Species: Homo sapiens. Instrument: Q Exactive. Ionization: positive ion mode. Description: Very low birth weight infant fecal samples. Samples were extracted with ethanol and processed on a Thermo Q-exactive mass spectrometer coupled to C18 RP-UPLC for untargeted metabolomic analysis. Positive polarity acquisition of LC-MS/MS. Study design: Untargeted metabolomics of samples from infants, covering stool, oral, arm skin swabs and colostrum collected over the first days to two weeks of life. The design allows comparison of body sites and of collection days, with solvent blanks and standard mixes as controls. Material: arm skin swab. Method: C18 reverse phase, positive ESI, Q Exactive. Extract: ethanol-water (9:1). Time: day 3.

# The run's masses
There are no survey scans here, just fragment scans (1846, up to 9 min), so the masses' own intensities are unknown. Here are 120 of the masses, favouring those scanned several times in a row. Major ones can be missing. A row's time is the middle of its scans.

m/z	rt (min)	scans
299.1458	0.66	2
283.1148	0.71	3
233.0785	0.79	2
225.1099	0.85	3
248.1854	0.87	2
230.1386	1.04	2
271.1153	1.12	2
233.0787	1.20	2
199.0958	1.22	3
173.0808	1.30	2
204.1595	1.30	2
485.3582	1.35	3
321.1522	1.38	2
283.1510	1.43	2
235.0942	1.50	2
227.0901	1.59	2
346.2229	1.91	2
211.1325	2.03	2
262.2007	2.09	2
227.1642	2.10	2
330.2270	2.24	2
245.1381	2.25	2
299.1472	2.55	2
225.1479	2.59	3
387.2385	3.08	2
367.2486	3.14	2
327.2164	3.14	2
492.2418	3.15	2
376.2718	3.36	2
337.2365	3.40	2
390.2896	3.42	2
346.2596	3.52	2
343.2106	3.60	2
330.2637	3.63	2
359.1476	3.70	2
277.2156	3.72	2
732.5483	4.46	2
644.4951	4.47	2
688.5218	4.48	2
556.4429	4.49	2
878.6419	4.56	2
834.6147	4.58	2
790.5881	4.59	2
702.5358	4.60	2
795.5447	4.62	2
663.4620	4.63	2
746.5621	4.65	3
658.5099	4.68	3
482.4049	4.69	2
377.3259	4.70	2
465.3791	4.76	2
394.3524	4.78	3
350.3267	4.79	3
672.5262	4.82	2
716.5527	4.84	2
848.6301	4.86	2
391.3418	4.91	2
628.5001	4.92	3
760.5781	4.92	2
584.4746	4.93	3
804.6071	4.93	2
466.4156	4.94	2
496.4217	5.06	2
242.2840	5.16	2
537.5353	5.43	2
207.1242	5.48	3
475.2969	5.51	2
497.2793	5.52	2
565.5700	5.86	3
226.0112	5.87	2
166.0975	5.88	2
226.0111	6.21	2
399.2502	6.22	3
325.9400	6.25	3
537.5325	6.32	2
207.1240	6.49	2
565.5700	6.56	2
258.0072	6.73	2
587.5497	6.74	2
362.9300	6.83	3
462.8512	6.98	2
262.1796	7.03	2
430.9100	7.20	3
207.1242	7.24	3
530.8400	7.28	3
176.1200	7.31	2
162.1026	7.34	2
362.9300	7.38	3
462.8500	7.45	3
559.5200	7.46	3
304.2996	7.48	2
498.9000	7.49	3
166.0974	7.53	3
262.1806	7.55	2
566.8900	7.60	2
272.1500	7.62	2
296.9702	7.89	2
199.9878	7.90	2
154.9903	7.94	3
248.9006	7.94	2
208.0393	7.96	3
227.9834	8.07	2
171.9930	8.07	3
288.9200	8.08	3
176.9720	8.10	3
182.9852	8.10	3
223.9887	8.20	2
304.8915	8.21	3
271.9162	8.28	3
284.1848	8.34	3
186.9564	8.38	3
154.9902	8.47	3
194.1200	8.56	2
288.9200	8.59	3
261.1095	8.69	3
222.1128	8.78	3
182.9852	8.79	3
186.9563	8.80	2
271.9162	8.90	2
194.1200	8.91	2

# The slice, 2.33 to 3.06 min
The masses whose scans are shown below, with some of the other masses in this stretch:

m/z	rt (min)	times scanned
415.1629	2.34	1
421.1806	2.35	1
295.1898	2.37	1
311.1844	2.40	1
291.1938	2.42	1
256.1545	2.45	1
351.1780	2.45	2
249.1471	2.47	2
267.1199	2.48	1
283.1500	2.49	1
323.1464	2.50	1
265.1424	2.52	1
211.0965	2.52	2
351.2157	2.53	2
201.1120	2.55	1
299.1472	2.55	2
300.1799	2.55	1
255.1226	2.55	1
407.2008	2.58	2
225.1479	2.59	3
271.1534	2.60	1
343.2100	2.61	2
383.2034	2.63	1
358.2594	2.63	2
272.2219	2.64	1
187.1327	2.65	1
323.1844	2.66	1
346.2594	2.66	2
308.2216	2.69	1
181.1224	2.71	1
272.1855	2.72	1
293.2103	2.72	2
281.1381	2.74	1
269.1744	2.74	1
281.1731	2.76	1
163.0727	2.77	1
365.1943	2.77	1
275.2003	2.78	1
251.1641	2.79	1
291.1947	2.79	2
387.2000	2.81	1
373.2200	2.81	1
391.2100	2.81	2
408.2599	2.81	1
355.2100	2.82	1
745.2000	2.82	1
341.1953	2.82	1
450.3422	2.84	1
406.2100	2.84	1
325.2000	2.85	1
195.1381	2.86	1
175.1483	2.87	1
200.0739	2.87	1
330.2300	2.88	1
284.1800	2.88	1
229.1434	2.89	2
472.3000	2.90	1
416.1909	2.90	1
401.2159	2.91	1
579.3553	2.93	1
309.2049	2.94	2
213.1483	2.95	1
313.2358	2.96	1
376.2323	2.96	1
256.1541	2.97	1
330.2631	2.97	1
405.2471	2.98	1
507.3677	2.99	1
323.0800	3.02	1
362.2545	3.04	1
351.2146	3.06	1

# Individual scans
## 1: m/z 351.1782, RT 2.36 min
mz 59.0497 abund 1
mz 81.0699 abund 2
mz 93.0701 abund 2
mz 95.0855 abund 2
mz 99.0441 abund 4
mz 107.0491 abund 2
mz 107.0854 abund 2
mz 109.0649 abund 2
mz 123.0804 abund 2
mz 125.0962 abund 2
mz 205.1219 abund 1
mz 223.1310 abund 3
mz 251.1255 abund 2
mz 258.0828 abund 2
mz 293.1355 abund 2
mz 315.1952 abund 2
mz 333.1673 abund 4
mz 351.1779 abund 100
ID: Likely formula C17H28O6 ([M+Na]+, ion C17H28NaO6+).
Fragment ions: 59.0497: C3H7O+; 81.0699: C6H9+; 93.0701: C7H9+; 95.0855: C7H11+; 99.0441: C5H7O2+; 107.0491: C7H7O+; 107.0854: C8H11+; 109.0649: C7H9O+; 123.0804: C8H11O+; 125.0962: C8H13O+; 205.1219: C13H17O2+; 223.1310: C11H20NaO3+; 251.1255: C12H20NaO4+; 293.1355: C14H22NaO5+ loss of C3H6O; 333.1673: C17H26NaO5+ loss of H2O; 351.1779: precursor

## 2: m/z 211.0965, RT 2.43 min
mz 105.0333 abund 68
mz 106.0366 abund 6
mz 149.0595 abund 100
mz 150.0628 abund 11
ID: Tentatively 2-(2-Hydroxyethoxy)ethyl benzoate, O=C(OCCOCCO)c1ccccc1 or a related isomer (C11H14O4, [M+H]+).
Structure candidates for C11H14O4 [M+H]+, most likely first: 2-(2-Hydroxyethoxy)ethyl benzoate, O=C(OCCOCCO)c1ccccc1 0.44; something else 0.56
Fragment ions: 105.0333: C7H5O+; 149.0595: C9H9O2+ loss of C2H6O2

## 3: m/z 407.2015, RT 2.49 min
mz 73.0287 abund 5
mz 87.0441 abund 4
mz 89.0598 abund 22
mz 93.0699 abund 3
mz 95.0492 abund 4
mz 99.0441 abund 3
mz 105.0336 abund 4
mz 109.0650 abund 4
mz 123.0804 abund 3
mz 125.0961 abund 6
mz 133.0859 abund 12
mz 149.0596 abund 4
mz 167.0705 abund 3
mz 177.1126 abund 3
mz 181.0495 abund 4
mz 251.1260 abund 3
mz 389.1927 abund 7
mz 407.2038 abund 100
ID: Likely formula C20H32O7 ([M+Na]+, ion C20H32NaO7+).
Fragment ions: 73.0287: C3H5O2+; 87.0441: C4H7O2+; 89.0598: C4H9O2+; 93.0699: C7H9+; 95.0492: C6H7O+; 99.0441: C5H7O2+; 105.0336: C7H5O+; 109.0650: C7H9O+; 123.0804: C8H11O+; 125.0961: C8H13O+; 133.0859: C6H13O3+; 149.0596: C9H9O2+; 167.0705: C9H11O3+; 177.1126: C8H17O4+; 181.0495: C9H9O4+; 251.1260: C12H20NaO4+; 389.1927: C20H30NaO6+ loss of H2O; 407.2038: precursor

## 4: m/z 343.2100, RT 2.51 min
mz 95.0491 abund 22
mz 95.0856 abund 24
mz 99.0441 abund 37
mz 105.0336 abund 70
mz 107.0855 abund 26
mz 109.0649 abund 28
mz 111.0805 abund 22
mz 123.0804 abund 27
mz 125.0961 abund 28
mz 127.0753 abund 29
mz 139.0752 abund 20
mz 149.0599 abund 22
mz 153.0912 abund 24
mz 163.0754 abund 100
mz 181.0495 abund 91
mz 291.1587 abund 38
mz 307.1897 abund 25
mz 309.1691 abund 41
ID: Likely formula C18H30O6 ([M+H]+, ion C18H31O6+).
Fragment ions: 95.0491: C6H7O+; 95.0856: C7H11+; 99.0441: C5H7O2+; 105.0336: C7H5O+; 107.0855: C8H11+; 109.0649: C7H9O+; 111.0805: C7H11O+; 123.0804: C8H11O+; 125.0961: C8H13O+; 127.0753: C7H11O2+; 139.0752: C8H11O2+; 149.0599: C9H9O2+; 153.0912: C9H13O2+; 163.0754: C10H11O2+; 181.0495: C9H9O4+; 291.1587: C17H23O4+; 307.1897: C18H27O4+ loss of 2 H2O; 309.1691: C17H25O5+

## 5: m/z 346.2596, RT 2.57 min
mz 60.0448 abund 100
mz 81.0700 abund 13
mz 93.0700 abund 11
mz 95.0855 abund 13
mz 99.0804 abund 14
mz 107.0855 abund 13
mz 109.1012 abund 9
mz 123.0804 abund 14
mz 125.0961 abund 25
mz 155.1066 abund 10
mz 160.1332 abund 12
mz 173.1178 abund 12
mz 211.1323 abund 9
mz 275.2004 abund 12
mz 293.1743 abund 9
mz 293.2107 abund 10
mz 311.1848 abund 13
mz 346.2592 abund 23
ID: Tentative composition C18H36NO5+. This scan alone may not settle the call.
Fragment ions: 81.0700: C6H9+; 93.0700: C7H9+; 95.0855: C7H11+; 99.0804: C6H11O+; 107.0855: C8H11+; 109.1012: C8H13+; 123.0804: C8H11O+; 125.0961: C8H13O+; 155.1066: C9H15O2+; 160.1332: C8H18NO2+; 173.1178: C9H17O3+; 275.2004: C18H27O2+; 293.2107: C18H29O3+ loss of 2 H2O + NH3; 346.2592: precursor

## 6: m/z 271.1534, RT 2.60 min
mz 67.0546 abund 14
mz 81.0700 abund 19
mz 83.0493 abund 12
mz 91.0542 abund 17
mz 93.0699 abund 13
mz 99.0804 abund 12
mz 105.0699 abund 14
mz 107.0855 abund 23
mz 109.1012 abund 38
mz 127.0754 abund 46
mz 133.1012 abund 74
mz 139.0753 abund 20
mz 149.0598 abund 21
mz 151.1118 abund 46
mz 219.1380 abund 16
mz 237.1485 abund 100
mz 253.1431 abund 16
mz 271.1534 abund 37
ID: Tentative composition C14H23O5+. This scan alone may not settle the call.
Fragment ions: 67.0546: C5H7+; 81.0700: C6H9+; 83.0493: C5H7O+; 91.0542: C7H7+; 93.0699: C7H9+; 99.0804: C6H11O+; 105.0699: C8H9+; 107.0855: C8H11+; 109.1012: C8H13+; 127.0754: C7H11O2+; 133.1012: C10H13+; 139.0753: C8H11O2+; 149.0598: C9H9O2+; 151.1118: C10H15O+; 253.1431: C14H21O4+ loss of H2O; 271.1534: precursor

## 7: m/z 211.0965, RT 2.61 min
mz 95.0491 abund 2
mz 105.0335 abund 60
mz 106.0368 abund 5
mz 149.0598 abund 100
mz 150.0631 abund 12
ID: Tentatively 2-(2-Hydroxyethoxy)ethyl benzoate, O=C(OCCOCCO)c1ccccc1 or a related isomer (C11H14O4, [M+H]+). Class: Benzene and substituted derivatives.
Structure candidates for C11H14O4 [M+H]+, most likely first: 2-(2-Hydroxyethoxy)ethyl benzoate, O=C(OCCOCCO)c1ccccc1 0.44; something else 0.56
Fragment ions: 105.0335: C7H5O+; 149.0598: C9H9O2+ loss of C2H6O2

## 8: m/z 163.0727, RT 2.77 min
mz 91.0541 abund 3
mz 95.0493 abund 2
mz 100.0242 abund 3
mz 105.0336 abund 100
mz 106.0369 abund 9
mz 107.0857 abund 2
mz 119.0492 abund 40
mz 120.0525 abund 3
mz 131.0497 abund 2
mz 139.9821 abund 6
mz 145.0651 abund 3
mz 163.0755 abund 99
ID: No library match. Tentative formulas, best first: C8H12NaO2+, score 0.09.

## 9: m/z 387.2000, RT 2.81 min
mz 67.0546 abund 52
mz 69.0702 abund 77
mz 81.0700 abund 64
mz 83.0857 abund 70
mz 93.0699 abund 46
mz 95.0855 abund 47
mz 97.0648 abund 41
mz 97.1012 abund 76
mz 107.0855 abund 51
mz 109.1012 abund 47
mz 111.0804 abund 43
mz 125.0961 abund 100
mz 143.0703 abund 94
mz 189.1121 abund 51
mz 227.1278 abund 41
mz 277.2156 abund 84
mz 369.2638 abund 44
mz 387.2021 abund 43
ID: Tentative composition C19H31O8+. This scan alone may not settle the call.
Fragment ions: 67.0546: C5H7+; 69.0702: C5H9+; 81.0700: C6H9+; 83.0857: C6H11+; 93.0699: C7H9+; 95.0855: C7H11+; 97.0648: C6H9O+; 97.1012: C7H13+; 107.0855: C8H11+; 109.1012: C8H13+; 111.0804: C7H11O+; 125.0961: C8H13O+; 143.0703: C7H11O3+; 189.1121: C9H17O4+; 227.1278: C12H19O4+; 387.2021: precursor

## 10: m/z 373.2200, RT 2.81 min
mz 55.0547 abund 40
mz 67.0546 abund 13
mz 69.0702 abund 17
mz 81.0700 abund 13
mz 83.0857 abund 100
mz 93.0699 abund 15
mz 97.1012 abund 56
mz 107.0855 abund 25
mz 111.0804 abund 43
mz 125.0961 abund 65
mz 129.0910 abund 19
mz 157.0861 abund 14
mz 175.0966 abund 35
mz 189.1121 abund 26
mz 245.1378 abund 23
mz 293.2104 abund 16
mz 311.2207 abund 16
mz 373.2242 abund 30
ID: Likely formula C19H32O7 ([M+H]+, ion C19H33O7+).
Fragment ions: 55.0547: C4H7+; 67.0546: C5H7+; 69.0702: C5H9+; 81.0700: C6H9+; 83.0857: C6H11+; 93.0699: C7H9+; 97.1012: C7H13+; 107.0855: C8H11+; 111.0804: C7H11O+; 125.0961: C8H13O+; 129.0910: C7H13O2+; 157.0861: C8H13O3+; 175.0966: C8H15O4+; 189.1121: C9H17O4+; 245.1378: C12H21O5+; 293.2104: C18H29O3+ loss of CH4O4; 311.2207: C18H31O4+ loss of CH2O3; 373.2242: precursor

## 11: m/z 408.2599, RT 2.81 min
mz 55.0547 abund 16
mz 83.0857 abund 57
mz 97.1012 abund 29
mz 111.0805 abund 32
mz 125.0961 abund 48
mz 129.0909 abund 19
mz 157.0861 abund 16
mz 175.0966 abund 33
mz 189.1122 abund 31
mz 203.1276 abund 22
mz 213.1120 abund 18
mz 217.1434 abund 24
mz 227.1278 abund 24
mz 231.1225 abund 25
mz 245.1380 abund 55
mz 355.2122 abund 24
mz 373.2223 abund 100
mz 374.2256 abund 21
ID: Likely formula C19H34O8 ([M+NH4]+, ion C19H38NO8+).
Fragment ions: 55.0547: C4H7+; 83.0857: C6H11+; 97.1012: C7H13+; 111.0805: C7H11O+; 125.0961: C8H13O+; 129.0909: C7H13O2+; 157.0861: C8H13O3+; 175.0966: C8H15O4+; 189.1122: C9H17O4+; 203.1276: C10H19O4+; 213.1120: C11H17O4+; 217.1434: C11H21O4+; 231.1225: C11H19O5+; 245.1380: C12H21O5+; 355.2122: C19H31O6+ loss of 2 H2O + NH3; 373.2223: C19H33O7+ loss of H2O + NH3

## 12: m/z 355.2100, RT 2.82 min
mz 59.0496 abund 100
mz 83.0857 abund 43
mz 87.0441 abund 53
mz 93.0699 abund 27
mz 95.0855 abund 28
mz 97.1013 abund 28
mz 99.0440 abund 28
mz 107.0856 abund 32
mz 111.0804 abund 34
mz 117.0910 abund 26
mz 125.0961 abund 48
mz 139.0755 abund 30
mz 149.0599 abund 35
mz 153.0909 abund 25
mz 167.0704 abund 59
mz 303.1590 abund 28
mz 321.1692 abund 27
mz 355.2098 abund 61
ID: Comes out with scan 10, and together they fit one molecule, C19H32O7, as [M+H]+ there and [M+H-H2O]+ here. That would make the ion C19H31O6+.
Fragment ions: 59.0496: C3H7O+; 83.0857: C6H11+; 87.0441: C4H7O2+; 93.0699: C7H9+; 95.0855: C7H11+; 97.1013: C7H13+; 99.0440: C5H7O2+; 107.0856: C8H11+; 111.0804: C7H11O+; 117.0910: C6H13O2+; 125.0961: C8H13O+; 139.0755: C8H11O2+; 149.0599: C9H9O2+; 153.0909: C9H13O2+; 167.0704: C9H11O3+; 303.1590: C18H23O4+; 321.1692: C18H25O5+; 355.2098: precursor

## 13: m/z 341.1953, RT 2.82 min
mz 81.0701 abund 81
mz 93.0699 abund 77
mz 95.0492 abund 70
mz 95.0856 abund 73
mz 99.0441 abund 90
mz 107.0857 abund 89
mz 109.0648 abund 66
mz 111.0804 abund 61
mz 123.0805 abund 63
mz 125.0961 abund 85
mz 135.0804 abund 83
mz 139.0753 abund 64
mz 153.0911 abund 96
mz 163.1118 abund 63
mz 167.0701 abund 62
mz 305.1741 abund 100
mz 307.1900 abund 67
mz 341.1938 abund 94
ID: The ion is C18H29O6+.
Fragment ions: 81.0701: C6H9+; 93.0699: C7H9+; 95.0492: C6H7O+; 95.0856: C7H11+; 99.0441: C5H7O2+; 107.0857: C8H11+; 109.0648: C7H9O+; 111.0804: C7H11O+; 123.0805: C8H11O+; 125.0961: C8H13O+; 135.0804: C9H11O+; 139.0753: C8H11O2+; 153.0911: C9H13O2+; 163.1118: C11H15O+; 167.0701: C9H11O3+; 305.1741: C18H25O4+ loss of 2 H2O; 341.1938: precursor

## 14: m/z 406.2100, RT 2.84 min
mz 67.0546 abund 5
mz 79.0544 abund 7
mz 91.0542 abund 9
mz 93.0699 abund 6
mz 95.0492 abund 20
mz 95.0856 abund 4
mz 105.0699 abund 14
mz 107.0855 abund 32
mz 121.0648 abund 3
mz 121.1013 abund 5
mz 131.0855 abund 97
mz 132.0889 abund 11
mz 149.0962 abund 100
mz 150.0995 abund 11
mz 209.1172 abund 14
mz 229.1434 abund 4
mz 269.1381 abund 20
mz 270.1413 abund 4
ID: Likely formula C18H28O9 ([M+NH4]+, ion C18H32NO9+).
Fragment ions: 67.0546: C5H7+; 79.0544: C6H7+; 91.0542: C7H7+; 93.0699: C7H9+; 95.0492: C6H7O+; 105.0699: C8H9+; 107.0855: C8H11+; 121.1013: C9H13+; 131.0855: C10H11+; 149.0962: C10H13O+; 209.1172: C12H17O3+; 269.1381: C14H21O5+

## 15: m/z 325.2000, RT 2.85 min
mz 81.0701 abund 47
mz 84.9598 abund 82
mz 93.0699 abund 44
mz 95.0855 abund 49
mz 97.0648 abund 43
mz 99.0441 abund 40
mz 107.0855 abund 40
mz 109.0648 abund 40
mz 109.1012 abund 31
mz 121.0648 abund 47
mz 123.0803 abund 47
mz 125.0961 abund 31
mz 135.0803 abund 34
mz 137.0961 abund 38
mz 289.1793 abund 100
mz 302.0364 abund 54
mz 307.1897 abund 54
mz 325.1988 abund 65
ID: The ion is C18H29O5+.
Structure candidates, most likely first: CCC1OC1CC1OC12CC21OC1CCCCCCCC(=O)O as [M+H]+ 0.04; Hymeglusin, CC(=CC(=O)O)C=C(C)CC(C)CCCCC1OC(=O)C1CO as [M+H]+ 0.04; CCC=CCC1OC(C(O)C=CC(O)CCCCC(=O)O)CC1O as [M+H-H2O]+ 0.03; something else 0.89
Fragment ions: 81.0701: C6H9+; 93.0699: C7H9+; 95.0855: C7H11+; 97.0648: C6H9O+; 99.0441: C5H7O2+; 107.0855: C8H11+; 109.0648: C7H9O+; 109.1012: C8H13+; 121.0648: C8H9O+; 123.0803: C8H11O+; 125.0961: C8H13O+; 135.0803: C9H11O+; 137.0961: C9H13O+; 289.1793: C18H25O3+ loss of 2 H2O; 307.1897: C18H27O4+ loss of H2O; 325.1988: precursor

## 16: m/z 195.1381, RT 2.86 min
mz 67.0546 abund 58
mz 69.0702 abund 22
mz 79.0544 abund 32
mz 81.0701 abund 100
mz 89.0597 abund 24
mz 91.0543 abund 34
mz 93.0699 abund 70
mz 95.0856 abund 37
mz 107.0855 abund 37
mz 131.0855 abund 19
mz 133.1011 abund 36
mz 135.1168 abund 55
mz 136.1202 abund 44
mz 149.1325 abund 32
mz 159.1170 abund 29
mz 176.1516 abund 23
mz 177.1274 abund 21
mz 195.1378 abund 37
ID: The ion is C12H19O2+.
Fragment ions: 67.0546: C5H7+; 69.0702: C5H9+; 79.0544: C6H7+; 81.0701: C6H9+; 91.0543: C7H7+; 93.0699: C7H9+; 95.0856: C7H11+; 107.0855: C8H11+ loss of C4H8O2; 131.0855: C10H11+; 133.1011: C10H13+ loss of C2H6O2; 135.1168: C10H15+ loss of C2H4O2; 149.1325: C11H17+ loss of CH2O2; 159.1170: C12H15+ loss of 2 H2O; 177.1274: C12H17O+ loss of H2O; 195.1378: precursor

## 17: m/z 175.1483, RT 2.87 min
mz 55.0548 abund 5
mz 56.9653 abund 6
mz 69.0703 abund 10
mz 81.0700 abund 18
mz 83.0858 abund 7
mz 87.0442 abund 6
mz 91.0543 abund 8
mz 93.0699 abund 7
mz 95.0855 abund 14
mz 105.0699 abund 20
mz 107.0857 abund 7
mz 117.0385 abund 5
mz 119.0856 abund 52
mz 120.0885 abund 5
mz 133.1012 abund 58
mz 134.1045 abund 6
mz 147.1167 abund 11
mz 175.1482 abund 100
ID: The ion is C13H19+.
Fragment ions: 55.0548: C4H7+; 69.0703: C5H9+; 81.0700: C6H9+ loss of C7H10; 83.0858: C6H11+ loss of C7H8; 91.0543: C7H7+ loss of C6H12; 93.0699: C7H9+ loss of C6H10; 95.0855: C7H11+ loss of C6H8; 105.0699: C8H9+ loss of C5H10; 107.0857: C8H11+ loss of C5H8; 119.0856: C9H11+ loss of C4H8; 133.1012: C10H13+ loss of C3H6; 147.1167: C11H15+ loss of C2H4; 175.1482: precursor

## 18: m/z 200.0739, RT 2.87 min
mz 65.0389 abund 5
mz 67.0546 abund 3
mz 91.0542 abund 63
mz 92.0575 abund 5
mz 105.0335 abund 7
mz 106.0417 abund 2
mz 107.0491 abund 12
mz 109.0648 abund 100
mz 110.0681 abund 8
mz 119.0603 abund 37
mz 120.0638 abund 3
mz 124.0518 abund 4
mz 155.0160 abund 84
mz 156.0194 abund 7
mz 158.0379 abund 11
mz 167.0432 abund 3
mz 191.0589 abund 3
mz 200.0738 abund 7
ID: The ion is C9H14NO2S+.
Fragment ions: 65.0389: C5H5+; 91.0542: C7H7+; 105.0335: C7H5O+; 107.0491: C7H7O+ loss of C2H7NOS; 109.0648: C7H9O+ loss of C2H5NOS; 155.0160: C7H7O2S+ loss of C2H7N; 200.0738: precursor

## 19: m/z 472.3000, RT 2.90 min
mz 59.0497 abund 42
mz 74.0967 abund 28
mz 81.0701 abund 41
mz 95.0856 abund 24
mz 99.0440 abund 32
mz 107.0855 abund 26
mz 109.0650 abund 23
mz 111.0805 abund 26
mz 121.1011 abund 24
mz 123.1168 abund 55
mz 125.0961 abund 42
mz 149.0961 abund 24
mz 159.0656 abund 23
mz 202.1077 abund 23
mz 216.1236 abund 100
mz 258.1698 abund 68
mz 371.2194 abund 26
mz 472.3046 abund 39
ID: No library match. No confident formula. Small ions: 123.1168 C9H15+, 121.1011 C9H13+, 107.0855 C8H11+, 95.0856 C7H11+, 81.0701 C6H9+, 74.0967 C4H12N+, 59.0497 C3H7O+.

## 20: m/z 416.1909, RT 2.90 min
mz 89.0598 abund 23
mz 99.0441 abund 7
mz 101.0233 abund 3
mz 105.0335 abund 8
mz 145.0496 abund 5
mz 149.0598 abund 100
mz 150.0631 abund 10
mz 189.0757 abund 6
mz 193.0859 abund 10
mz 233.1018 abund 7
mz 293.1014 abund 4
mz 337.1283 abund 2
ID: Likely formula C19H26O9 ([M+NH4]+, ion C19H30NO9+).
Structure candidates for C19H26O9 [M+NH4]+, most likely first: O=C(CCC(=O)OCCOCCOC(=O)c1ccccc1)OCCOCCO (in silico) 0.21; something else 0.79
Fragment ions: 89.0598: C4H9O2+; 99.0441: C5H7O2+; 105.0335: C7H5O+; 145.0496: C6H9O4+; 149.0598: C9H9O2+; 189.0757: C8H13O5+; 193.0859: C11H13O3+; 233.1018: C10H17O6+

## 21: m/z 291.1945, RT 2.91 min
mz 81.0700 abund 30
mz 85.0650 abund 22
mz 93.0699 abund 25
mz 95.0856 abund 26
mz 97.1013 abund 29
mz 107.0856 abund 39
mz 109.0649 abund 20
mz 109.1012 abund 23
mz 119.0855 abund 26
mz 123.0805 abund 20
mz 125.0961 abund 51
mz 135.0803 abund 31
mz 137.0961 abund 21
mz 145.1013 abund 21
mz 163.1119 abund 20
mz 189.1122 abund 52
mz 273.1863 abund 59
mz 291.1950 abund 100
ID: The ion is C18H27O3+.
Fragment ions: 81.0700: C6H9+; 85.0650: C5H9O+; 93.0699: C7H9+; 95.0856: C7H11+; 97.1013: C7H13+; 107.0856: C8H11+; 109.0649: C7H9O+; 109.1012: C8H13+; 119.0855: C9H11+; 123.0805: C8H11O+; 125.0961: C8H13O+; 135.0803: C9H11O+; 137.0961: C9H13O+; 145.1013: C11H13+; 163.1119: C11H15O+; 273.1863: C18H25O2+ loss of H2O; 291.1950: precursor

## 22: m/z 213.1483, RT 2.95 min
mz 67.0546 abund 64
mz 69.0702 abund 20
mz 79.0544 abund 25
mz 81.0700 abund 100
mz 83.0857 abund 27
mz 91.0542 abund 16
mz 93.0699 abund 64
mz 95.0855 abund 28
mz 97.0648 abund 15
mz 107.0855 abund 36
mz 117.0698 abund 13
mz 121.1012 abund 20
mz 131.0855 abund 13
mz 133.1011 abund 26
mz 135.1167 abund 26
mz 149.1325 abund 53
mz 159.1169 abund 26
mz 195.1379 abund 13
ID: The ion is C12H21O3+.
Fragment ions: 67.0546: C5H7+; 69.0702: C5H9+; 79.0544: C6H7+; 81.0700: C6H9+; 83.0857: C6H11+; 91.0542: C7H7+; 93.0699: C7H9+; 95.0855: C7H11+; 97.0648: C6H9O+; 107.0855: C8H11+; 117.0698: C9H9+; 121.1012: C9H13+ loss of C3H8O3; 131.0855: C10H11+; 133.1011: C10H13+; 135.1167: C10H15+ loss of C2H6O3; 149.1325: C11H17+ loss of CH2O2 + H2O; 159.1169: C12H15+ loss of 3 H2O; 195.1379: C12H19O2+ loss of H2O

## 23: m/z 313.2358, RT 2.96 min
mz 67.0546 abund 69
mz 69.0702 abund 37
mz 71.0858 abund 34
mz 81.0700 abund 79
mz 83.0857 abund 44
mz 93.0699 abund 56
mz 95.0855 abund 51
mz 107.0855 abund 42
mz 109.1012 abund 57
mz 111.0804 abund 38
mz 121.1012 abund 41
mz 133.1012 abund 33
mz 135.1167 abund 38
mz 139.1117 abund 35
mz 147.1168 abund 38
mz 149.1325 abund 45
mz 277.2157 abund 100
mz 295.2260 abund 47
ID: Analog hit: FA 18:2;O3 | [M+H-H2O]+ | delta +2.0157 | +H2. That gives C18H33O4+. Reads as two more hydrogens (a reduced form). Treat the relationship as a lead only.
Fragment ions: 67.0546: C5H7+; 69.0702: C5H9+; 71.0858: C5H11+; 81.0700: C6H9+; 83.0857: C6H11+; 93.0699: C7H9+; 95.0855: C7H11+; 107.0855: C8H11+; 109.1012: C8H13+; 111.0804: C7H11O+; 121.1012: C9H13+; 133.1012: C10H13+; 135.1167: C10H15+; 139.1117: C9H15O+; 147.1168: C11H15+; 149.1325: C11H17+; 277.2157: C18H29O2+ loss of 2 H2O; 295.2260: C18H31O3+ loss of H2O

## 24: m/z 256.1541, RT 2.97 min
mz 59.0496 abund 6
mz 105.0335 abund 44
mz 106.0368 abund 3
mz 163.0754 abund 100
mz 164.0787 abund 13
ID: Likely formula C13H18O4 ([M+NH4]+, ion C13H22NO4+). Class: Benzene and substituted derivatives.
Structure candidates for C13H18O4 [M+NH4]+, most likely first: 1-(1-hydroxypropan-2-yloxy)propan-2-yl benzoate, CC(CO)OCC(C)OC(=O)c1ccccc1 0.13; 1-(2-hydroxypropoxy)propan-2-yl benzoate, CC(O)COCC(C)OC(=O)c1ccccc1 0.10; 2-(2-hydroxypropoxy)propyl benzoate, CC(O)COC(C)COC(=O)c1ccccc1 0.08; 2-(1-hydroxypropan-2-yloxy)propyl benzoate, CC(CO)OC(C)COC(=O)c1ccccc1 0.05; something else 0.64
Fragment ions: 59.0496: C3H7O+; 105.0335: C7H5O+; 163.0754: C10H11O2+

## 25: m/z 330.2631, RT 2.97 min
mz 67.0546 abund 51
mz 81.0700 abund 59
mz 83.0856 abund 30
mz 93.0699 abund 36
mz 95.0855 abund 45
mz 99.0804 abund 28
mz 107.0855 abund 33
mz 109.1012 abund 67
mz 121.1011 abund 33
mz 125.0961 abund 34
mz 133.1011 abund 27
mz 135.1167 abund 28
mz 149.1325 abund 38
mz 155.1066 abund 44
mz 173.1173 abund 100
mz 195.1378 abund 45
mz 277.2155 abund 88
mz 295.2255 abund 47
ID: Likely formula C18H32O4 ([M+NH4]+, ion C18H36NO4+).
Fragment ions: 67.0546: C5H7+; 81.0700: C6H9+; 83.0856: C6H11+; 93.0699: C7H9+; 95.0855: C7H11+; 99.0804: C6H11O+; 107.0855: C8H11+; 109.1012: C8H13+; 121.1011: C9H13+; 125.0961: C8H13O+; 133.1011: C10H13+; 135.1167: C10H15+; 149.1325: C11H17+; 155.1066: C9H15O2+; 173.1173: C9H17O3+; 277.2155: C18H29O2+ loss of 2 H2O + NH3; 295.2255: C18H31O3+ loss of H2O + NH3

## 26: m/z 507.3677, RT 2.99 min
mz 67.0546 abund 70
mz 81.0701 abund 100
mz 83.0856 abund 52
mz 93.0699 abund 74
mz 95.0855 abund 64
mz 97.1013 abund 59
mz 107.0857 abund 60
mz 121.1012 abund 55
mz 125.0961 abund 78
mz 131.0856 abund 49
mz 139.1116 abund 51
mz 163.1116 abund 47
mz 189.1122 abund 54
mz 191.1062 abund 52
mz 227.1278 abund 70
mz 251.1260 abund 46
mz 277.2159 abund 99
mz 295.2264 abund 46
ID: The ion is C30H51O6+.
Fragment ions: 67.0546: C5H7+; 81.0701: C6H9+; 83.0856: C6H11+; 93.0699: C7H9+; 95.0855: C7H11+; 97.1013: C7H13+; 107.0857: C8H11+; 121.1012: C9H13+; 125.0961: C8H13O+; 131.0856: C10H11+; 139.1116: C9H15O+; 163.1116: C11H15O+; 189.1122: C9H17O4+; 191.1062: C12H15O2+; 227.1278: C12H19O4+; 277.2159: C18H29O2+; 295.2264: C18H31O3+

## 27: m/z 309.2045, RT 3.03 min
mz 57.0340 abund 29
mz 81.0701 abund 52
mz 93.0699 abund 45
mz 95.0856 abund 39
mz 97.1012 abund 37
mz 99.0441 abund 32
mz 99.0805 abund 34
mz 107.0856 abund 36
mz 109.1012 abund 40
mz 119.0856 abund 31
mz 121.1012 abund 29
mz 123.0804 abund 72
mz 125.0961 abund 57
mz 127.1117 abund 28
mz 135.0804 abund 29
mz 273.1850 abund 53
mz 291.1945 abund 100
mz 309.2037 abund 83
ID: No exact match. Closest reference: FA 18:3;O2 ([M+H-H2O]+ 293.2111), shifted by +15.9949 (+O). That gives C18H29O4+. Probably an extra oxygen (hydroxylated or oxidized form); the site is not known. The formula is firmer than the structure.
Fragment ions: 57.0340: C3H5O+; 81.0701: C6H9+; 93.0699: C7H9+; 95.0856: C7H11+; 97.1012: C7H13+; 99.0441: C5H7O2+; 99.0805: C6H11O+; 107.0856: C8H11+; 109.1012: C8H13+; 119.0856: C9H11+; 121.1012: C9H13+; 123.0804: C8H11O+; 125.0961: C8H13O+; 135.0804: C9H11O+; 291.1945: C18H27O3+ loss of H2O; 309.2037: precursor

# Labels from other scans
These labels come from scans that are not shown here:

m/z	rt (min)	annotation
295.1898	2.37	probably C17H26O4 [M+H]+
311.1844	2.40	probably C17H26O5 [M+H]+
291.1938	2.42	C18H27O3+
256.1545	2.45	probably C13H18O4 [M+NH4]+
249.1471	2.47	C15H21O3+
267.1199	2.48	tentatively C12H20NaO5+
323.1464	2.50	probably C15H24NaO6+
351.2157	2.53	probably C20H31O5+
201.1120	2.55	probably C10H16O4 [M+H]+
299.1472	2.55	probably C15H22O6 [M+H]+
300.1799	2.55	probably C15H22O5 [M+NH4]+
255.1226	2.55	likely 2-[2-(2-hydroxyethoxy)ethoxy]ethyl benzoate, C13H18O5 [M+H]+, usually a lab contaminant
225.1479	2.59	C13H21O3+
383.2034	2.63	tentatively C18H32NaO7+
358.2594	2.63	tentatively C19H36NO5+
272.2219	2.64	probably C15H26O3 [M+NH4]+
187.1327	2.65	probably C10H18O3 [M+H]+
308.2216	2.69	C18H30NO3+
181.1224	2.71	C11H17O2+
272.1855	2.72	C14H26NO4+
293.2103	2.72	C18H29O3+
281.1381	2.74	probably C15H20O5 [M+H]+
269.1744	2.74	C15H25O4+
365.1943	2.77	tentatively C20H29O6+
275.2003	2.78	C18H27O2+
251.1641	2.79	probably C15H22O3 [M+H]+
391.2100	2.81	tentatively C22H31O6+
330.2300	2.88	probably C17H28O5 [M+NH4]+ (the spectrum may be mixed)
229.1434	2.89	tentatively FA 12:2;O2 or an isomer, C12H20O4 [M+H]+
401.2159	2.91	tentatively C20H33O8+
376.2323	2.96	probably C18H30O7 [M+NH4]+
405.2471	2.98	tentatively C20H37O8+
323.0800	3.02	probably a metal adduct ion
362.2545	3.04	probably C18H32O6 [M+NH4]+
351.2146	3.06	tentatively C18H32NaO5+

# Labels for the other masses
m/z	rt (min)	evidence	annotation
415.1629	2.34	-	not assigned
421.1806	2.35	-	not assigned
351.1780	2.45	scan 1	probably C17H28O6 [M+Na]+
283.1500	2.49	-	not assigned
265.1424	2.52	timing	probably [M+H-H2O]+ of the molecule that gives 300.1799 (C15H22O5)
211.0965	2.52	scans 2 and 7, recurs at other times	tentatively 2-(2-Hydroxyethoxy)ethyl benzoate or an isomer, C11H14O4 [M+H]+, usually a lab contaminant (perhaps background, or a peak's tail)
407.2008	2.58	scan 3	probably C20H32O7 [M+Na]+
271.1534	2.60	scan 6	tentatively C14H23O5+
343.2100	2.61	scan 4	probably C18H30O6 [M+H]+
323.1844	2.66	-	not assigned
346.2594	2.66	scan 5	tentatively C18H36NO5+
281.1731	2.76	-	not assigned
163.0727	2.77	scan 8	not assigned
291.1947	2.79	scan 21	C18H27O3+
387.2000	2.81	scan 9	tentatively C19H31O8+
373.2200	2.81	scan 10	probably C19H32O7 [M+H]+
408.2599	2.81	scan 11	probably C19H34O8 [M+NH4]+
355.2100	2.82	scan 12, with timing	probably [M+H-H2O]+ of the molecule that gives 373.2200 (C19H32O7)
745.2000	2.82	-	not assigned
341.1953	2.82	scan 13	C18H29O6+
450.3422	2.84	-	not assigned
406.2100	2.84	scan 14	probably C18H28O9 [M+NH4]+
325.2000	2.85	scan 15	C18H29O5+
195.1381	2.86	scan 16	C12H19O2+
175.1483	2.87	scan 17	C13H19+
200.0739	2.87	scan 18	C9H14NO2S+
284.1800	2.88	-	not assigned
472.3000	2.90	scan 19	not assigned
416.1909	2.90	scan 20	probably C19H26O9 [M+NH4]+
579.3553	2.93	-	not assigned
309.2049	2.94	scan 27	C18H29O4+
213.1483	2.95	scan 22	C12H21O3+
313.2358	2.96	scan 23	C18H33O4+
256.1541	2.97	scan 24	probably C13H18O4 [M+NH4]+
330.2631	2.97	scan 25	probably C18H32O4 [M+NH4]+
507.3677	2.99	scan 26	C30H51O6+

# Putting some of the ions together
- At 2.55 min, 2 masses probably come from one molecule, C15H22O5: 300.1799 [M+NH4]+ and 265.1424 [M+H-H2O]+.
- At 2.81 min, 2 masses probably come from one molecule, C19H32O7: 373.2200 [M+H]+ and 355.2100 [M+H-H2O]+.